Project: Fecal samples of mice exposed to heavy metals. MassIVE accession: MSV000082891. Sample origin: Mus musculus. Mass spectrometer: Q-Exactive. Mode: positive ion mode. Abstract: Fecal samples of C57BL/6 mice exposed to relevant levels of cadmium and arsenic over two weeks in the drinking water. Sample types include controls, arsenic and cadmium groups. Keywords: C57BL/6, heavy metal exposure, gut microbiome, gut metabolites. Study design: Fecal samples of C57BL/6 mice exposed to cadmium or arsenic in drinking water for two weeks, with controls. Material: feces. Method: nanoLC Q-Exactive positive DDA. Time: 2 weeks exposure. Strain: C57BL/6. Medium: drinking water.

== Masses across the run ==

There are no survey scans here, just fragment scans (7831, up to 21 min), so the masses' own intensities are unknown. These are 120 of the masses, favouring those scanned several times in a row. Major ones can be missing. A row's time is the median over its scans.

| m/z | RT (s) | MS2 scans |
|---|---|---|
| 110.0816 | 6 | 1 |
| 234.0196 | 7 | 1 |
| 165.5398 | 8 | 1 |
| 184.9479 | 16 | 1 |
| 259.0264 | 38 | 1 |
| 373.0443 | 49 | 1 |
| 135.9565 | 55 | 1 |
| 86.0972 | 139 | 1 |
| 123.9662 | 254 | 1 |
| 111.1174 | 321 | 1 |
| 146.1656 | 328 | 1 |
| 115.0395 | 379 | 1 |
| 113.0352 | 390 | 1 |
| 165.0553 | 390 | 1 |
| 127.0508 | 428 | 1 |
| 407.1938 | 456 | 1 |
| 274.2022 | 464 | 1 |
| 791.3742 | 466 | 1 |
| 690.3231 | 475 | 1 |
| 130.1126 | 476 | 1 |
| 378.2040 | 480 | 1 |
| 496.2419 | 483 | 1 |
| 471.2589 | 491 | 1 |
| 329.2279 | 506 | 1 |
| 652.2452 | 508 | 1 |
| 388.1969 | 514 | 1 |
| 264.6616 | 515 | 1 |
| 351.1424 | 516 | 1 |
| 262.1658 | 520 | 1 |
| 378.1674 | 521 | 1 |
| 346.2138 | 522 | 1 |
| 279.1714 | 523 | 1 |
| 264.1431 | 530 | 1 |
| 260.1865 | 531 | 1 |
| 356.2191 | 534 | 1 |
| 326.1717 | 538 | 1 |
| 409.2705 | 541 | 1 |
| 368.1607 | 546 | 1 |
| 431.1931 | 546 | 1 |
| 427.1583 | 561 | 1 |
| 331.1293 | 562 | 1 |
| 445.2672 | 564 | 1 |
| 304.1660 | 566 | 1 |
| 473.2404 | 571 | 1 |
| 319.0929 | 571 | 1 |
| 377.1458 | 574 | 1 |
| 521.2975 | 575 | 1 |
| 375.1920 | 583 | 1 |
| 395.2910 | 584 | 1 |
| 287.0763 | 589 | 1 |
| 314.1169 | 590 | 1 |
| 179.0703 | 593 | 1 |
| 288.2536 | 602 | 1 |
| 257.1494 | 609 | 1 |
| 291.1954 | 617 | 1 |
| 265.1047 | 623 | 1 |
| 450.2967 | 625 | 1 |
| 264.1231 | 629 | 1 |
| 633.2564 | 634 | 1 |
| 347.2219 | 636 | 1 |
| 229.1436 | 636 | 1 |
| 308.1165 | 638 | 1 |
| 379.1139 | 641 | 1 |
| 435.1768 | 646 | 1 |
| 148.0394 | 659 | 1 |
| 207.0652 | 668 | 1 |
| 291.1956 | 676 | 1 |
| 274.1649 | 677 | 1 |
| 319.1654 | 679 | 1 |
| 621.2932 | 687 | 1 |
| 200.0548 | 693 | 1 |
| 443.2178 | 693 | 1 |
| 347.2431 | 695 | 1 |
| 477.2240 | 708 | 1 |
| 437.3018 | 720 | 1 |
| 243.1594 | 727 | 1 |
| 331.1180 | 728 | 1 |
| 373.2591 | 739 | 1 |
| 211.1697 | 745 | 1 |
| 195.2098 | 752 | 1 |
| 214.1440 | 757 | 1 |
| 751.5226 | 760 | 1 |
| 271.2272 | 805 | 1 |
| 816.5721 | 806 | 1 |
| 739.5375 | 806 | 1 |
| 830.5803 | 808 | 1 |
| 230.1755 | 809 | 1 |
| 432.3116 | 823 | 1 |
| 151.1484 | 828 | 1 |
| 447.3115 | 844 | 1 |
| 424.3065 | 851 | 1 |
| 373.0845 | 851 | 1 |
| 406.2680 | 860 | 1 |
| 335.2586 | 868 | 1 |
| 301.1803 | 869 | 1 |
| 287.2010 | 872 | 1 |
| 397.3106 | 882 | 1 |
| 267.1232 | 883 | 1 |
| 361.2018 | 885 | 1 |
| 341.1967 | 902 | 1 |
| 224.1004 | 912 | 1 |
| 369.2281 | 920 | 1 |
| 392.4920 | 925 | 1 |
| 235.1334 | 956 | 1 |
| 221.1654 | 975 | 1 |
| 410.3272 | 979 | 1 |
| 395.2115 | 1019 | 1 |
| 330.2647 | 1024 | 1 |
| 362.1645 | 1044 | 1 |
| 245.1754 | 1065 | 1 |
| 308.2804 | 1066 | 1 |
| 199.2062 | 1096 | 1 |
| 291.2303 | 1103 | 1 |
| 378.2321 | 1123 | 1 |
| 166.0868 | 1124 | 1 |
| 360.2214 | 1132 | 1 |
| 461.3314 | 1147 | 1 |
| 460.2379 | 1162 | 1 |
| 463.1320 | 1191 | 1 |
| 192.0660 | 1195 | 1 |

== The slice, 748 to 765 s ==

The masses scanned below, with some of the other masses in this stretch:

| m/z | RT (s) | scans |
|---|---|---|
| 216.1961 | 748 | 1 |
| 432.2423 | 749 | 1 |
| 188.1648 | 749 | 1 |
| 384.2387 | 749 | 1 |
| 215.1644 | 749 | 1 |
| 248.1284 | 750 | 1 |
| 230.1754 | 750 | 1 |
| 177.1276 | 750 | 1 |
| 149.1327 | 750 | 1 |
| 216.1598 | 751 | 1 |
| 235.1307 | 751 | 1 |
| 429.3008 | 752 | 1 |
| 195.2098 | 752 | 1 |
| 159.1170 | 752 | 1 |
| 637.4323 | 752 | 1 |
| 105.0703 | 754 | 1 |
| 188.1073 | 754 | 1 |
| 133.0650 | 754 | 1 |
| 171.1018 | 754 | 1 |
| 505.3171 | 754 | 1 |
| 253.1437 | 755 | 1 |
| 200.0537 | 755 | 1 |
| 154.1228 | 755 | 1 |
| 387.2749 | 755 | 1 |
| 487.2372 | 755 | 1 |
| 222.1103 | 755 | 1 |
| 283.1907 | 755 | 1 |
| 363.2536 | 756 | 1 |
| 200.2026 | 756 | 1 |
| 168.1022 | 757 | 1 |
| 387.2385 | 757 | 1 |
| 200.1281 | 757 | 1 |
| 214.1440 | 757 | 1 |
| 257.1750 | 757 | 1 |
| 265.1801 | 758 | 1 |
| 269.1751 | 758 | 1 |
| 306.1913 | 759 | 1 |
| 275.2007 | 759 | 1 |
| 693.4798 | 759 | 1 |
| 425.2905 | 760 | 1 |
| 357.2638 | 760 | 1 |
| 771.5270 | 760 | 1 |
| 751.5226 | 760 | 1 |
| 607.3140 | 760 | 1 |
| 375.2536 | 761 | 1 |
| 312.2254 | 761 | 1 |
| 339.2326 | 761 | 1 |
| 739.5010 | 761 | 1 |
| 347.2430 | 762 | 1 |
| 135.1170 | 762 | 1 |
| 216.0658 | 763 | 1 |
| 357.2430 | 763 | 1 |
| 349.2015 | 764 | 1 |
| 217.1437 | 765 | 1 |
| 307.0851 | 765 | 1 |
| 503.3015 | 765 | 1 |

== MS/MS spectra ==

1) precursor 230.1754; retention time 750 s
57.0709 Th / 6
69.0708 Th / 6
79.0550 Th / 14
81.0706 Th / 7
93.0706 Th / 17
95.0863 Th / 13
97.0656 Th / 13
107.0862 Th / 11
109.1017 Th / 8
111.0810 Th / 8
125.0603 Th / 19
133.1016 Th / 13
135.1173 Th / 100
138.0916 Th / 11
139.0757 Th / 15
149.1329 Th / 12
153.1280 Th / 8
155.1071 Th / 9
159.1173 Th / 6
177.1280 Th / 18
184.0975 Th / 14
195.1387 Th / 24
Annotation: Ion C12H24NO3+, likely [M+NH4]+ of C12H20O3; structure open.
Peaks:
- 57.0709 C4H9+
- 69.0708 C5H9+
- 79.0550 C6H7+
- 81.0706 C6H9+
- 93.0706 C7H9+
- 95.0863 C7H11+
- 97.0656 C6H9O+
- 107.0862 C8H11+
- 109.1017 C8H13+
- 111.0810 C7H11O+
- 125.0603 C7H9O2+
- 133.1016 C10H13+
- 135.1173 C10H15+
- 149.1329 C11H17+
- 153.1280 C10H17O+ loss of C2H7NO2
- 155.1071 C9H15O2+ loss of C3H9NO
- 159.1173 C12H15+
- 177.1280 C12H17O+ loss of 2 H2O + NH3
- 195.1387 C12H19O2+ loss of H2O + NH3
Candidates for C12H20O3 [M+NH4]+, with the chance of each:
- Dihydrojasmonic Acid, CCCCCC1C(=O)CCC1CC(=O)O, p=33%
- something else, p=67%

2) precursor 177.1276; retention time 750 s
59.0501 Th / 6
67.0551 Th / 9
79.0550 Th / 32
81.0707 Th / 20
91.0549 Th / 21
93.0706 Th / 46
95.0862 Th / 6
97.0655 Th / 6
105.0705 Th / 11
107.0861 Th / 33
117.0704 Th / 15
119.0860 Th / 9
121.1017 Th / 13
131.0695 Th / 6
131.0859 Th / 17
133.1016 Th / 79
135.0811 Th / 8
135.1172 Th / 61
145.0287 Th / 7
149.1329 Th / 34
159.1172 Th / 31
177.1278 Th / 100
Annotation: Appears at about the same time as scan 1, and together they fit one molecule, C12H20O3, as [M+NH4]+ there and [M+H-2H2O]+ here. The ion is then C12H17O+.
Peaks:
- 59.0501 C3H7O+
- 67.0551 C5H7+
- 79.0550 C6H7+ loss of C6H10O
- 81.0707 C6H9+ loss of C6H8O
- 91.0549 C7H7+ loss of C5H10O
- 93.0706 C7H9+ loss of C5H8O
- 95.0862 C7H11+ loss of C5H6O
- 97.0655 C6H9O+ loss of C6H8
- 105.0705 C8H9+ loss of C4H8O
- 107.0861 C8H11+ loss of C4H6O
- 117.0704 C9H9+ loss of C3H8O
- 119.0860 C9H11+ loss of C3H6O
- 121.1017 C9H13+ loss of C3H4O
- 131.0859 C10H11+ loss of C2H6O
- 133.1016 C10H13+ loss of C2H4O
- 135.0811 C9H11O+ loss of C3H6
- 135.1172 C10H15+ loss of C2H2O
- 149.1329 C11H17+ loss of CO
- 159.1172 C12H15+ loss of H2O
- 177.1278 C12H17O+ precursor

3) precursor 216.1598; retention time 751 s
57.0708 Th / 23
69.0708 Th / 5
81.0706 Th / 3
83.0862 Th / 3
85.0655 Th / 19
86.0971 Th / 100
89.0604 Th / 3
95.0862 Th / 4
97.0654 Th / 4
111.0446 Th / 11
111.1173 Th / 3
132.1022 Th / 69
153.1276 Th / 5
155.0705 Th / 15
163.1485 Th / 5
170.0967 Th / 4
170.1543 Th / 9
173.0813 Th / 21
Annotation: Ion C11H22NO3+, likely [M+H]+ of C11H21NO3; structure open. Likely class: Carboxylic acids and derivatives.
Peaks:
- 57.0708 C4H9+
- 69.0708 C5H9+
- 85.0655 C5H9O+
- 86.0971 C5H12N+
- 97.0654 C6H9O+
- 111.0446 C6H7O2+
- 132.1022 C6H14NO2+ loss of C5H8O
- 153.1276 C10H17O+ loss of CH5NO2
- 170.1543 C10H20NO+ loss of CH2O2

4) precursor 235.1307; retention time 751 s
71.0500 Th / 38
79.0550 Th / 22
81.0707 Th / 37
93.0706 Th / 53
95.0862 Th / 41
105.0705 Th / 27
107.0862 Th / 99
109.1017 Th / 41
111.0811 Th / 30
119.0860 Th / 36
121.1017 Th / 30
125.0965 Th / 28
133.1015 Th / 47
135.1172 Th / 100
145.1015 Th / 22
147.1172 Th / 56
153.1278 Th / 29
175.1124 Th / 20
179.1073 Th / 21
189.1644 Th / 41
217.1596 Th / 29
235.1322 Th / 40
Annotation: Comes out with scan 1, and the two masses fit one molecule, C12H20O3, as [M+NH4]+ there and [M+Na]+ here. Going by this scan only: Fragments with one fitting formula: 135.1172 C10H15+, 121.1017 C9H13+, 111.0811 C7H11O+, 109.1017 C8H13+, 107.0862 C8H11+, 95.0862 C7H11+, 93.0706 C7H9+, 81.0707 C6H9+, 79.0550 C6H7+, 71.0500 C4H7O+. Ranked ion formulas (unconfirmed): C12H20NaO3+ 0.12. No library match.

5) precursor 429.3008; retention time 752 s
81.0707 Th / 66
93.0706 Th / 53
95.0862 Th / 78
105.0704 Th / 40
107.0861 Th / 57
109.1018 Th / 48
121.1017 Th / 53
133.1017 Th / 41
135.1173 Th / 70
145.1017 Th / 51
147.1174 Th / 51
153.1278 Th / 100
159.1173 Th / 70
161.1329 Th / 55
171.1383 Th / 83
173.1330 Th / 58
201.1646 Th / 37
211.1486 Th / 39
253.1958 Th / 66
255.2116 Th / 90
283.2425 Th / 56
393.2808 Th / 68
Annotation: Composition C27H41O4+; not identified further. Likely class: Steroids and steroid derivatives.
Peaks:
- 81.0707 C6H9+
- 93.0706 C7H9+
- 95.0862 C7H11+
- 105.0704 C8H9+
- 107.0861 C8H11+
- 109.1018 C8H13+
- 121.1017 C9H13+
- 133.1017 C10H13+
- 135.1173 C10H15+
- 145.1017 C11H13+
- 147.1174 C11H15+
- 153.1278 C10H17O+
- 159.1173 C12H15+
- 161.1329 C12H17+
- 171.1383 C10H19O2+
- 173.1330 C13H17+
- 201.1646 C15H21+
- 211.1486 C16H19+
- 253.1958 C19H25+
- 255.2116 C19H27+
- 283.2425 C21H31+
- 393.2808 C27H37O2+ loss of 2 H2O

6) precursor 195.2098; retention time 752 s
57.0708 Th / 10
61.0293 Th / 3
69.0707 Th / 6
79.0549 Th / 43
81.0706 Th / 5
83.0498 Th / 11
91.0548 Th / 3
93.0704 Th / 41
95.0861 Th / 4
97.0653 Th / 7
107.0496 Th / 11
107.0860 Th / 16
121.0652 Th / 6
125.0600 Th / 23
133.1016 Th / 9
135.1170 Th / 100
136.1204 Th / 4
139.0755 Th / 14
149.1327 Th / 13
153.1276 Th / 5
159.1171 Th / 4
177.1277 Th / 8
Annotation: Fragments with one fitting formula: 81.0706 C6H9+, 69.0707 C5H9+, 57.0708 C4H9+. No confident formula. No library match.

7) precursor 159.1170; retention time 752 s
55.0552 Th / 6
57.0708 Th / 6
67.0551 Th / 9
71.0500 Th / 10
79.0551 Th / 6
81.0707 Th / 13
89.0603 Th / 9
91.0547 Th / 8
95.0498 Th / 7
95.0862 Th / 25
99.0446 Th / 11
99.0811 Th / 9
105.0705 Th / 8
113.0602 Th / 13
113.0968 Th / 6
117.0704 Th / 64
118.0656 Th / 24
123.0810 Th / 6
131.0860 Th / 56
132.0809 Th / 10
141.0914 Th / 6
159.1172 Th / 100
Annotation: Composition C12H15+; not identified further.
Peaks:
- 55.0552 C4H7+
- 57.0708 C4H9+
- 67.0551 C5H7+ loss of C7H8
- 79.0551 C6H7+ loss of C6H8
- 81.0707 C6H9+ loss of C6H6
- 91.0547 C7H7+ loss of C5H8
- 95.0862 C7H11+ loss of C5H4
- 105.0705 C8H9+ loss of C4H6
- 117.0704 C9H9+ loss of C3H6
- 131.0860 C10H11+ loss of C2H4
- 159.1172 C12H15+ precursor

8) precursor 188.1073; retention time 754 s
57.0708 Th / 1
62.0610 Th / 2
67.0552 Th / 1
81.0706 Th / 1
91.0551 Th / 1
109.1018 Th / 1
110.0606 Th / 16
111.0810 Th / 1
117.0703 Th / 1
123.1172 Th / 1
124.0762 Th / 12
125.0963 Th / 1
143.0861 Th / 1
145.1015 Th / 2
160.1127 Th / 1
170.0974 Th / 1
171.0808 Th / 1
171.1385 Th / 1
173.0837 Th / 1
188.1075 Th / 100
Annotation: Composition C12H14NO+; not identified further.
Peaks:
- 57.0708 C4H9+
- 62.0610 C2H8NO+
- 110.0606 C6H8NO+ loss of C6H6
- 124.0762 C7H10NO+ loss of C5H4
- 143.0861 C11H11+ loss of CH3NO
- 145.1015 C11H13+ loss of HNCO
- 160.1127 C11H14N+ loss of CO
- 170.0974 C12H12N+ loss of H2O
- 171.0808 C12H11O+ loss of NH3
- 188.1075 C12H14NO+ precursor

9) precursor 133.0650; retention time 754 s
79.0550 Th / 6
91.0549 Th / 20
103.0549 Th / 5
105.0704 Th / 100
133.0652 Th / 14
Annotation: Composition C9H9O+; not identified further.
Peaks:
- 79.0550 C6H7+ loss of C3H2O
- 91.0549 C7H7+ loss of C2H2O
- 103.0549 C8H7+ loss of CH2O
- 105.0704 C8H9+ loss of CO
- 133.0652 C9H9O+ precursor

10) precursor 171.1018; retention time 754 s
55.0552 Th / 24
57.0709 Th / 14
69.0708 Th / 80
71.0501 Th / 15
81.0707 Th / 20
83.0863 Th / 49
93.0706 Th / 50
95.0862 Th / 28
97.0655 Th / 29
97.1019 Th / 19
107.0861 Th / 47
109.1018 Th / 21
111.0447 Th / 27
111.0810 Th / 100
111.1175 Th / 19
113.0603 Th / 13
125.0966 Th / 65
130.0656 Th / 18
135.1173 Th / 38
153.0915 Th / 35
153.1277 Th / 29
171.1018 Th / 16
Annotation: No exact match. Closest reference: 6-[(2Z)-pent-2-en-1-yl]oxan-2-one, CCC=CCC1CCCC(=O)O1 ([M+H]+ 169.1223), shifted by +1.9793 (+O -CH2). Ion C9H15O3+, neutral C9H14O3. The scaffold is a hypothesis.
Peaks:
- 55.0552 C4H7+
- 69.0708 C5H9+
- 71.0501 C4H7O+
- 81.0707 C6H9+ loss of C3H6O3
- 83.0863 C6H11+ loss of C3H4O3
- 93.0706 C7H9+ loss of C2H6O3
- 95.0862 C7H11+ loss of C2H4O3
- 97.0655 C6H9O+ loss of C3H6O2
- 97.1019 C7H13+ loss of C2H2O3
- 107.0861 C8H11+ loss of CH2O2 + H2O
- 109.1018 C8H13+ loss of CH2O3
- 111.0447 C6H7O2+ loss of C3H8O
- 111.0810 C7H11O+ loss of C2H4O2
- 113.0603 C6H9O2+ loss of C3H6O
- 125.0966 C8H13O+ loss of CH2O2
- 153.0915 C9H13O2+ loss of H2O
- 171.1018 C9H15O3+ precursor

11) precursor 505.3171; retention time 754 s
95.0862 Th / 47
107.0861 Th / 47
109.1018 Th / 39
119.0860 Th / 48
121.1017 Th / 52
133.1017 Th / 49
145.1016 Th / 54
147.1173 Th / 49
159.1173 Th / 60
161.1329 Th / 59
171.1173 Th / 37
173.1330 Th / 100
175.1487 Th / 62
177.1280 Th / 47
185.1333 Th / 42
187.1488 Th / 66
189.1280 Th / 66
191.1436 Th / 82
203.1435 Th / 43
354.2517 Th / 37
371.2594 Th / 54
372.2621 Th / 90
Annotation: Ion C29H45O7+, likely [M+H]+ of C29H44O7; structure open.
Peaks:
- 95.0862 C7H11+
- 107.0861 C8H11+
- 109.1018 C8H13+
- 119.0860 C9H11+
- 121.1017 C9H13+
- 133.1017 C10H13+
- 145.1016 C11H13+
- 147.1173 C11H15+
- 159.1173 C12H15+
- 161.1329 C12H17+
- 171.1173 C13H15+
- 173.1330 C13H17+
- 175.1487 C13H19+
- 177.1280 C12H17O+
- 185.1333 C14H17+
- 187.1488 C14H19+
- 189.1280 C13H17O+
- 191.1436 C13H19O+
- 203.1435 C14H19O+
- 371.2594 C24H35O3+

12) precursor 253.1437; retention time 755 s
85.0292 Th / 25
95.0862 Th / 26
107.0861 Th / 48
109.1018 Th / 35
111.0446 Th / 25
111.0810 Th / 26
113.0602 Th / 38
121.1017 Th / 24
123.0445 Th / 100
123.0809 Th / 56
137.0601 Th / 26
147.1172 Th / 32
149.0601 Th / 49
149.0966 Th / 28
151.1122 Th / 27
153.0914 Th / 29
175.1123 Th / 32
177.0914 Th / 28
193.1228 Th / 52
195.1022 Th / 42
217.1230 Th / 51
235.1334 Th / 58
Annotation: Ion C14H21O4+, likely [M+H]+ of C14H20O4; structure open.
Peaks:
- 85.0292 C4H5O2+
- 95.0862 C7H11+
- 107.0861 C8H11+
- 109.1018 C8H13+
- 111.0446 C6H7O2+
- 111.0810 C7H11O+
- 113.0602 C6H9O2+
- 121.1017 C9H13+
- 123.0445 C7H7O2+
- 123.0809 C8H11O+
- 137.0601 C8H9O2+
- 147.1172 C11H15+
- 149.0601 C9H9O2+
- 149.0966 C10H13O+
- 151.1122 C10H15O+
- 153.0914 C9H13O2+
- 175.1123 C12H15O+ loss of C2H6O3
- 177.0914 C11H13O2+ loss of C3H8O2
- 193.1228 C12H17O2+ loss of C2H4O2
- 195.1022 C11H15O3+ loss of C3H6O
- 217.1230 C14H17O2+ loss of 2 H2O
- 235.1334 C14H19O3+ loss of H2O

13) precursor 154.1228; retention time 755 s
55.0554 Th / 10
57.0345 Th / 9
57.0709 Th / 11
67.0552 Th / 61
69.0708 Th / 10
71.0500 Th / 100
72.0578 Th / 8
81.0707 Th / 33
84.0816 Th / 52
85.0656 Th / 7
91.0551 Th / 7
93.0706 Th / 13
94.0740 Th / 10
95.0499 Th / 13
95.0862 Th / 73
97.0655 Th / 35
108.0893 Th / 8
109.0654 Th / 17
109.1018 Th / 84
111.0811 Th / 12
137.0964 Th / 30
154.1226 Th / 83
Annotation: Composition C9H16NO+; not identified further.
Peaks:
- 55.0554 C4H7+ loss of C5H9NO
- 57.0345 C3H5O+ loss of C6H11N
- 57.0709 C4H9+ loss of C5H7NO
- 67.0552 C5H7+ loss of C4H9NO
- 69.0708 C5H9+ loss of C4H7NO
- 71.0500 C4H7O+ loss of C5H9N
- 81.0707 C6H9+ loss of C3H7NO
- 84.0816 C5H10N+ loss of C4H6O
- 85.0656 C5H9O+ loss of C4H7N
- 91.0551 C7H7+
- 93.0706 C7H9+ loss of C2H7NO
- 95.0499 C6H7O+ loss of C3H9N
- 95.0862 C7H11+ loss of C2H5NO
- 97.0655 C6H9O+ loss of C3H7N
- 109.0654 C7H9O+ loss of C2H7N
- 109.1018 C8H13+ loss of CH3NO
- 111.0811 C7H11O+ loss of C2H5N
- 137.0964 C9H13O+ loss of NH3
- 154.1226 C9H16NO+ precursor

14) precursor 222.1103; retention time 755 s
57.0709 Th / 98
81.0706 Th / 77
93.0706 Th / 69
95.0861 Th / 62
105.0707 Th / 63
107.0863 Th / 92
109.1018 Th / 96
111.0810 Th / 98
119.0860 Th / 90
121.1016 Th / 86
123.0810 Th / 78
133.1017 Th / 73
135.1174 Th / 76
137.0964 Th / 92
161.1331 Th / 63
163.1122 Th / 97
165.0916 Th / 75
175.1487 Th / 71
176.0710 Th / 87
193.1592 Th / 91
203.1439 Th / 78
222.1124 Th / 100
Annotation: Ion C10H17NNaO3+, likely [M+Na]+ of C10H17NO3; structure open. This ion alone may not settle the call.
Peaks:
- 57.0709 C4H9+
- 81.0706 C6H9+
- 93.0706 C7H9+
- 95.0861 C7H11+
- 105.0707 C8H9+
- 107.0863 C8H11+
- 109.1018 C8H13+
- 111.0810 C7H11O+
- 119.0860 C9H11+
- 121.1016 C9H13+
- 123.0810 C8H11O+ loss of C2H6NNaO2
- 133.1017 C10H13+
- 135.1174 C10H15+ loss of H2NNaO3
- 137.0964 C9H13O+ loss of CH4NNaO2
- 165.0916 C10H13O2+
- 222.1124 C10H17NNaO3+ precursor

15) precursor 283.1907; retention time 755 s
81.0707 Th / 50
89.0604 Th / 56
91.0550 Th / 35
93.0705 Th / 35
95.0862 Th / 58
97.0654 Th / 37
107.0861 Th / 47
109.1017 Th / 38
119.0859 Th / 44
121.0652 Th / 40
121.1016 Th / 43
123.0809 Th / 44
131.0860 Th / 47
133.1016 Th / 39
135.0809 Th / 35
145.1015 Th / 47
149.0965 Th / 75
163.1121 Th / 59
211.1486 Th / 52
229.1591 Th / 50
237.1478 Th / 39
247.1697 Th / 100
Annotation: Composition C16H27O4+; not identified further.
Peaks:
- 81.0707 C6H9+
- 91.0550 C7H7+
- 93.0705 C7H9+
- 95.0862 C7H11+
- 97.0654 C6H9O+
- 107.0861 C8H11+
- 109.1017 C8H13+
- 119.0859 C9H11+
- 121.0652 C8H9O+
- 121.1016 C9H13+
- 123.0809 C8H11O+
- 131.0860 C10H11+
- 133.1016 C10H13+
- 135.0809 C9H11O+
- 145.1015 C11H13+
- 149.0965 C10H13O+
- 163.1121 C11H15O+
- 211.1486 C16H19+
- 229.1591 C16H21O+ loss of 3 H2O
- 247.1697 C16H23O2+ loss of 2 H2O

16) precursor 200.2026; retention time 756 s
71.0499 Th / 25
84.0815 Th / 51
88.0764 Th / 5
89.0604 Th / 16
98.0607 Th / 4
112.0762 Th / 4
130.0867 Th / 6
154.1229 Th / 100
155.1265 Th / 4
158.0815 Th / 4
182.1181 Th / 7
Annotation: Fragments with one fitting formula: 88.0764 C4H10NO+, 84.0815 C5H10N+, 71.0499 C4H7O+. No confident formula. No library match.

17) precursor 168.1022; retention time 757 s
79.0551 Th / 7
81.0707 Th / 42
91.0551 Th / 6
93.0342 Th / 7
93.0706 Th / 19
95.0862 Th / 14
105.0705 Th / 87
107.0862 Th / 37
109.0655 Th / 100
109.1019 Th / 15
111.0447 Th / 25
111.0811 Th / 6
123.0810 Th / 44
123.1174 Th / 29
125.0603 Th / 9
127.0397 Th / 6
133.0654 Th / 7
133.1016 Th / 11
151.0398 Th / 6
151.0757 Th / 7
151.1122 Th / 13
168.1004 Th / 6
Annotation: Composition C9H14NO2+; not identified further.
Peaks:
- 79.0551 C6H7+ loss of C3H7NO2
- 81.0707 C6H9+ loss of C3H5NO2
- 91.0551 C7H7+ loss of C2H7NO2
- 93.0342 C6H5O+ loss of C3H9NO
- 93.0706 C7H9+ loss of C2H5NO2
- 95.0862 C7H11+ loss of C2H3NO2
- 105.0705 C8H9+ loss of CH5NO2
- 107.0862 C8H11+ loss of CH3NO2
- 109.0655 C7H9O+ loss of C2H5NO
- 109.1019 C8H13+ loss of CHNO2
- 111.0447 C6H7O2+ loss of C3H7N
- 111.0811 C7H11O+ loss of C2H3NO
- 123.0810 C8H11O+ loss of CH3NO
- 125.0603 C7H9O2+ loss of C2H5N
- 133.0654 C9H9O+ loss of H2O + NH3
- 151.0757 C9H11O2+ loss of NH3
Candidates, with the chance of each:
- Azaspirodecanedione, O=C1CC2(CCCC2)CC(=O)N1 as [M+H]+, p=8%
- Hydrocinnamic acid, O=C(O)CCc1ccccc1 as [M+NH4]+, p=6%
- 2,5-Dihydrophenylalanine, NC(CC1=CCC=CC1)C(=O)O as [M+H]+, p=3%
- something else, p=83%

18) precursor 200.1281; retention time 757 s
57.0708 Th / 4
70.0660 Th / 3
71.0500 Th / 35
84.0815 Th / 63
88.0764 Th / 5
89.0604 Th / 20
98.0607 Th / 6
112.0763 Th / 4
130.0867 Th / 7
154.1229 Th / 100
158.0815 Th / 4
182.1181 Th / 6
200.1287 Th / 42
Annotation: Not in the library, but it fragments like Lys-C4:0 (CCCC(=O)NC(CCCCN)C(=O)O) offset by -17.0265 = -H3N. Ion formula C10H18NO3+. The scaffold is a hypothesis.
Peaks:
- 70.0660 C4H8N+
- 71.0500 C4H7O+
- 84.0815 C5H10N+
- 88.0764 C4H10NO+
- 98.0607 C5H8NO+
- 112.0763 C6H10NO+ loss of C4H8O2
- 130.0867 C6H12NO2+ loss of C4H6O
- 154.1229 C9H16NO+ loss of CH2O2
- 158.0815 C7H12NO3+ loss of C3H6
- 182.1181 C10H16NO2+ loss of H2O
- 200.1287 C10H18NO3+ precursor

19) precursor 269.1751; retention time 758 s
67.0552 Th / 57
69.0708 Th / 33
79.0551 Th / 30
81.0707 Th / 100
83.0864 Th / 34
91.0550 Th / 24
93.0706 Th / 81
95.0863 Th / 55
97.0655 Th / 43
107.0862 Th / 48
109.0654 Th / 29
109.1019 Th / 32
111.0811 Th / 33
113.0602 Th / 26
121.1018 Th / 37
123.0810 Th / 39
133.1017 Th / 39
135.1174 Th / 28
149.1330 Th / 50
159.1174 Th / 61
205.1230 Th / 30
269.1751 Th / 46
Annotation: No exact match. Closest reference: FA 18:2;O3 ([M+H-H2O]+ 311.2217), shifted by -42.0470 (-C3H6). Ion formula C15H25O4+. Treat the relationship as a lead only.
Peaks:
- 67.0552 C5H7+
- 69.0708 C5H9+
- 79.0551 C6H7+
- 81.0707 C6H9+
- 83.0864 C6H11+
- 91.0550 C7H7+
- 93.0706 C7H9+
- 95.0863 C7H11+
- 97.0655 C6H9O+
- 107.0862 C8H11+
- 109.0654 C7H9O+
- 109.1019 C8H13+
- 111.0811 C7H11O+
- 121.1018 C9H13+
- 123.0810 C8H11O+
- 133.1017 C10H13+
- 135.1174 C10H15+
- 149.1330 C11H17+
- 159.1174 C12H15+
- 269.1751 C15H25O4+ precursor

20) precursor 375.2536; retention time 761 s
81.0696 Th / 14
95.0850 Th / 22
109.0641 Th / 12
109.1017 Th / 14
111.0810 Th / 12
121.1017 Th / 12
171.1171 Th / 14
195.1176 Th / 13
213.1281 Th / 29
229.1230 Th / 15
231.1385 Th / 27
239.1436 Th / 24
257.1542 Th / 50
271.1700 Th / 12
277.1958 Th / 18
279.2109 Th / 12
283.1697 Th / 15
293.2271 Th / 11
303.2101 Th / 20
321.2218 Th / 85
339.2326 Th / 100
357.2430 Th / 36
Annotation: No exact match. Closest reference: a known compound, CC(C=CC(=O)O)C1CCC2C3C(O)C(O)C4CC(O)CCC4(C)C3CCC12C ([M+H-H2O]+ 389.2686), shifted by -14.0157 (-CH2). That gives C23H35O4+. The scaffold is a hypothesis.
Peaks:
- 171.1171 C13H15+
- 195.1176 C15H15+
- 213.1281 C15H17O+
- 229.1230 C15H17O2+
- 231.1385 C15H19O2+
- 257.1542 C17H21O2+
- 271.1700 C18H23O2+
- 277.1958 C21H25+
- 279.2109 C21H27+
- 293.2271 C22H29+
- 321.2218 C23H29O+ loss of 3 H2O
- 339.2326 C23H31O2+ loss of 2 H2O
- 357.2430 C23H33O3+ loss of H2O

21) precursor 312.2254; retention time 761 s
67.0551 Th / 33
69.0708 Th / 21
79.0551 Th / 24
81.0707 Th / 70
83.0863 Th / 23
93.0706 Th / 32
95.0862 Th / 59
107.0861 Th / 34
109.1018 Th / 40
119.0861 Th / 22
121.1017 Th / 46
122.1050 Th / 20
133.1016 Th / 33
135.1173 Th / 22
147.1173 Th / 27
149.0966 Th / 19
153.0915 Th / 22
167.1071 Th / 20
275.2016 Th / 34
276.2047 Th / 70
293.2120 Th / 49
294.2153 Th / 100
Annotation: Ion C18H31O4+, likely [M+H-H2O]+ of C18H32O5; structure open. The selected precursor is its M+1 isotope peak.

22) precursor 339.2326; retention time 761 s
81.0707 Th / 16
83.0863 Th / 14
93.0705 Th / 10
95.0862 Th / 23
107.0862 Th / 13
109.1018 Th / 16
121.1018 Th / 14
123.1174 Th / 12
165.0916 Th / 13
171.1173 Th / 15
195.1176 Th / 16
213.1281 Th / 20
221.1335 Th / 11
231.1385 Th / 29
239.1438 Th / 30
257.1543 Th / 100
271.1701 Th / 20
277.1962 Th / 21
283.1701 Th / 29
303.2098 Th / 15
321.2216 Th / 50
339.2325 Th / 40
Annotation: Composition C23H31O2+; not identified further.
Peaks:
- 81.0707 C6H9+
- 83.0863 C6H11+
- 93.0705 C7H9+
- 95.0862 C7H11+
- 107.0862 C8H11+
- 109.1018 C8H13+
- 121.1018 C9H13+
- 123.1174 C9H15+
- 165.0916 C10H13O2+
- 171.1173 C13H15+
- 195.1176 C15H15+
- 213.1281 C15H17O+
- 221.1335 C17H17+
- 231.1385 C15H19O2+
- 239.1438 C17H19O+
- 257.1543 C17H21O2+ loss of C6H10
- 271.1701 C18H23O2+ loss of C5H8
- 277.1962 C21H25+ loss of C2H6O2
- 283.1701 C19H23O2+ loss of C4H8
- 321.2216 C23H29O+ loss of H2O
- 339.2325 C23H31O2+ precursor

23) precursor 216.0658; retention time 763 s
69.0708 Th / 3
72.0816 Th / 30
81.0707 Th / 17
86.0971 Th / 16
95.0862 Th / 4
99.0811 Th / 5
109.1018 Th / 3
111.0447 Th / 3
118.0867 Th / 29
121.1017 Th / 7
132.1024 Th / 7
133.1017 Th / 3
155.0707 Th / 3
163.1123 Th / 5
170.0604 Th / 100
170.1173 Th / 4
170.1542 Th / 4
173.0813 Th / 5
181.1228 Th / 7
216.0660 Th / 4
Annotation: Ion C12H10NO3+, likely [M+H]+ of C12H9NO3; structure open.
Peaks:
- 170.0604 C11H8NO+ loss of CH2O2
- 216.0660 C12H10NO3+ precursor

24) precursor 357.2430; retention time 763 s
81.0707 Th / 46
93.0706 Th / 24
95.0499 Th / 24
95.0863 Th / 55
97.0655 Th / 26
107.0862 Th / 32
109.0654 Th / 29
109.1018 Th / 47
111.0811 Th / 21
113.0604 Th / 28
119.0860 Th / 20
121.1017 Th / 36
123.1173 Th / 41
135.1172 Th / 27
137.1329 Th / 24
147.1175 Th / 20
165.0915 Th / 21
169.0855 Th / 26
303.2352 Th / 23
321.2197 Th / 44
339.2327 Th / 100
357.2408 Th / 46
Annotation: Composition C23H33O3+; not identified further.
Peaks:
- 81.0707 C6H9+
- 93.0706 C7H9+
- 95.0499 C6H7O+
- 95.0863 C7H11+
- 97.0655 C6H9O+
- 107.0862 C8H11+
- 109.0654 C7H9O+
- 109.1018 C8H13+
- 111.0811 C7H11O+
- 113.0604 C6H9O2+
- 119.0860 C9H11+
- 121.1017 C9H13+
- 123.1173 C9H15+
- 135.1172 C10H15+
- 137.1329 C10H17+
- 147.1175 C11H15+
- 165.0915 C10H13O2+
- 339.2327 C23H31O2+ loss of H2O
- 357.2408 C23H33O3+ precursor

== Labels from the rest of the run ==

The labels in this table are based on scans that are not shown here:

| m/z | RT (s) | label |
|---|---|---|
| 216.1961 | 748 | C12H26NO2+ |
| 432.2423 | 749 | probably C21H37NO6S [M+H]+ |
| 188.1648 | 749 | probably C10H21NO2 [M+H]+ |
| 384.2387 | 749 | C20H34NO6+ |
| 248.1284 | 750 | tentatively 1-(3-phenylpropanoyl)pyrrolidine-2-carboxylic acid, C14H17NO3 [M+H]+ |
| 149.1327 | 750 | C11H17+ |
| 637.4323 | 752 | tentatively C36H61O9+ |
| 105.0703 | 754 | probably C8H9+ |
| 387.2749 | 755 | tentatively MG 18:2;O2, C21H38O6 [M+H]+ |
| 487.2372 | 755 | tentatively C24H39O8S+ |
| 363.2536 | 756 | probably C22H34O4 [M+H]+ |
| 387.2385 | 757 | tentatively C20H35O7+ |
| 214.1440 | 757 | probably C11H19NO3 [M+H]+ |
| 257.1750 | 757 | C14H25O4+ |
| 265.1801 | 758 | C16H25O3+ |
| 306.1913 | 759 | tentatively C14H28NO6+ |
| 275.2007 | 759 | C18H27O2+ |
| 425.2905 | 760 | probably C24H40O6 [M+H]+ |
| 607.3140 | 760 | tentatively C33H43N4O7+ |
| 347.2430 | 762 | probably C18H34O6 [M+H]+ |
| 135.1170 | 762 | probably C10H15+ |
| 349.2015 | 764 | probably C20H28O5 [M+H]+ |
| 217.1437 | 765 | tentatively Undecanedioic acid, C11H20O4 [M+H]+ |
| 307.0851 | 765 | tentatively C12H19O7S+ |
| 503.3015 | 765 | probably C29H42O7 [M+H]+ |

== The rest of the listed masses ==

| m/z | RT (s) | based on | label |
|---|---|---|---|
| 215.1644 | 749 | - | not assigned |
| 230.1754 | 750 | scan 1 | probably C12H20O3 [M+NH4]+ |
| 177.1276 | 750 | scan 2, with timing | probably [M+H-2H2O]+ of the molecule that gives 230.1754 (C12H20O3) |
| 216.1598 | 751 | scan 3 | probably C11H21NO3 [M+H]+ |
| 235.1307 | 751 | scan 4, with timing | probably [M+Na]+ of the molecule that gives 230.1754 (C12H20O3) |
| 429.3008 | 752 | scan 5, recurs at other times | C27H41O4+ (perhaps background, or a peak's tail) |
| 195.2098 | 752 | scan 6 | not assigned |
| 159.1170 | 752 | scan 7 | C12H15+ |
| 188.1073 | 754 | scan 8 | C12H14NO+ |
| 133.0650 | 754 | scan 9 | C9H9O+ |
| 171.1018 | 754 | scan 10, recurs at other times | probably C9H14O3 [M+H]+ (perhaps background, or a peak's tail) |
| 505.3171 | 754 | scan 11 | probably C29H44O7 [M+H]+ |
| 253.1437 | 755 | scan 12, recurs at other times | probably C14H20O4 [M+H]+ (perhaps background, or a peak's tail) |
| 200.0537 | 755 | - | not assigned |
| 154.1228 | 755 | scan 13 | C9H16NO+ |
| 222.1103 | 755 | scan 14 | probably C10H17NO3 [M+Na]+ |
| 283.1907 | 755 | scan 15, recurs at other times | C16H27O4+ (perhaps background, or a peak's tail) |
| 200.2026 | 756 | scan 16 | not assigned |
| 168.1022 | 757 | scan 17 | C9H14NO2+ |
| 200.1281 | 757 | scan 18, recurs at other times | C10H18NO3+ (perhaps background, or a peak's tail) |
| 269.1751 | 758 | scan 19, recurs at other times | C15H25O4+ (perhaps background, or a peak's tail) |
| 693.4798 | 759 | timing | probably [2M+H]+ of the molecule that gives 347.2430 (C18H34O6) |
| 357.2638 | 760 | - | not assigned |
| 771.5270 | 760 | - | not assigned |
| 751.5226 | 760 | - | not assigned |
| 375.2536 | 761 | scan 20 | C23H35O4+ |
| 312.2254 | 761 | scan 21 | perhaps an isotope peak of C18H31O4+ |
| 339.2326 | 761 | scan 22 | C23H31O2+ |
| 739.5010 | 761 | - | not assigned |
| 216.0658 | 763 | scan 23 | probably C12H9NO3 [M+H]+ |
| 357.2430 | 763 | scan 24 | C23H33O3+ |

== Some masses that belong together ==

- At 750 s, 3 masses probably come from one molecule, C12H20O3: 230.1754 [M+NH4]+, 235.1307 [M+Na]+ and 177.1276 [M+H-2H2O]+.
- At 762 s, 2 masses probably come from one molecule, C18H34O6: 347.2430 [M+H]+ and 693.4798 [2M+H]+.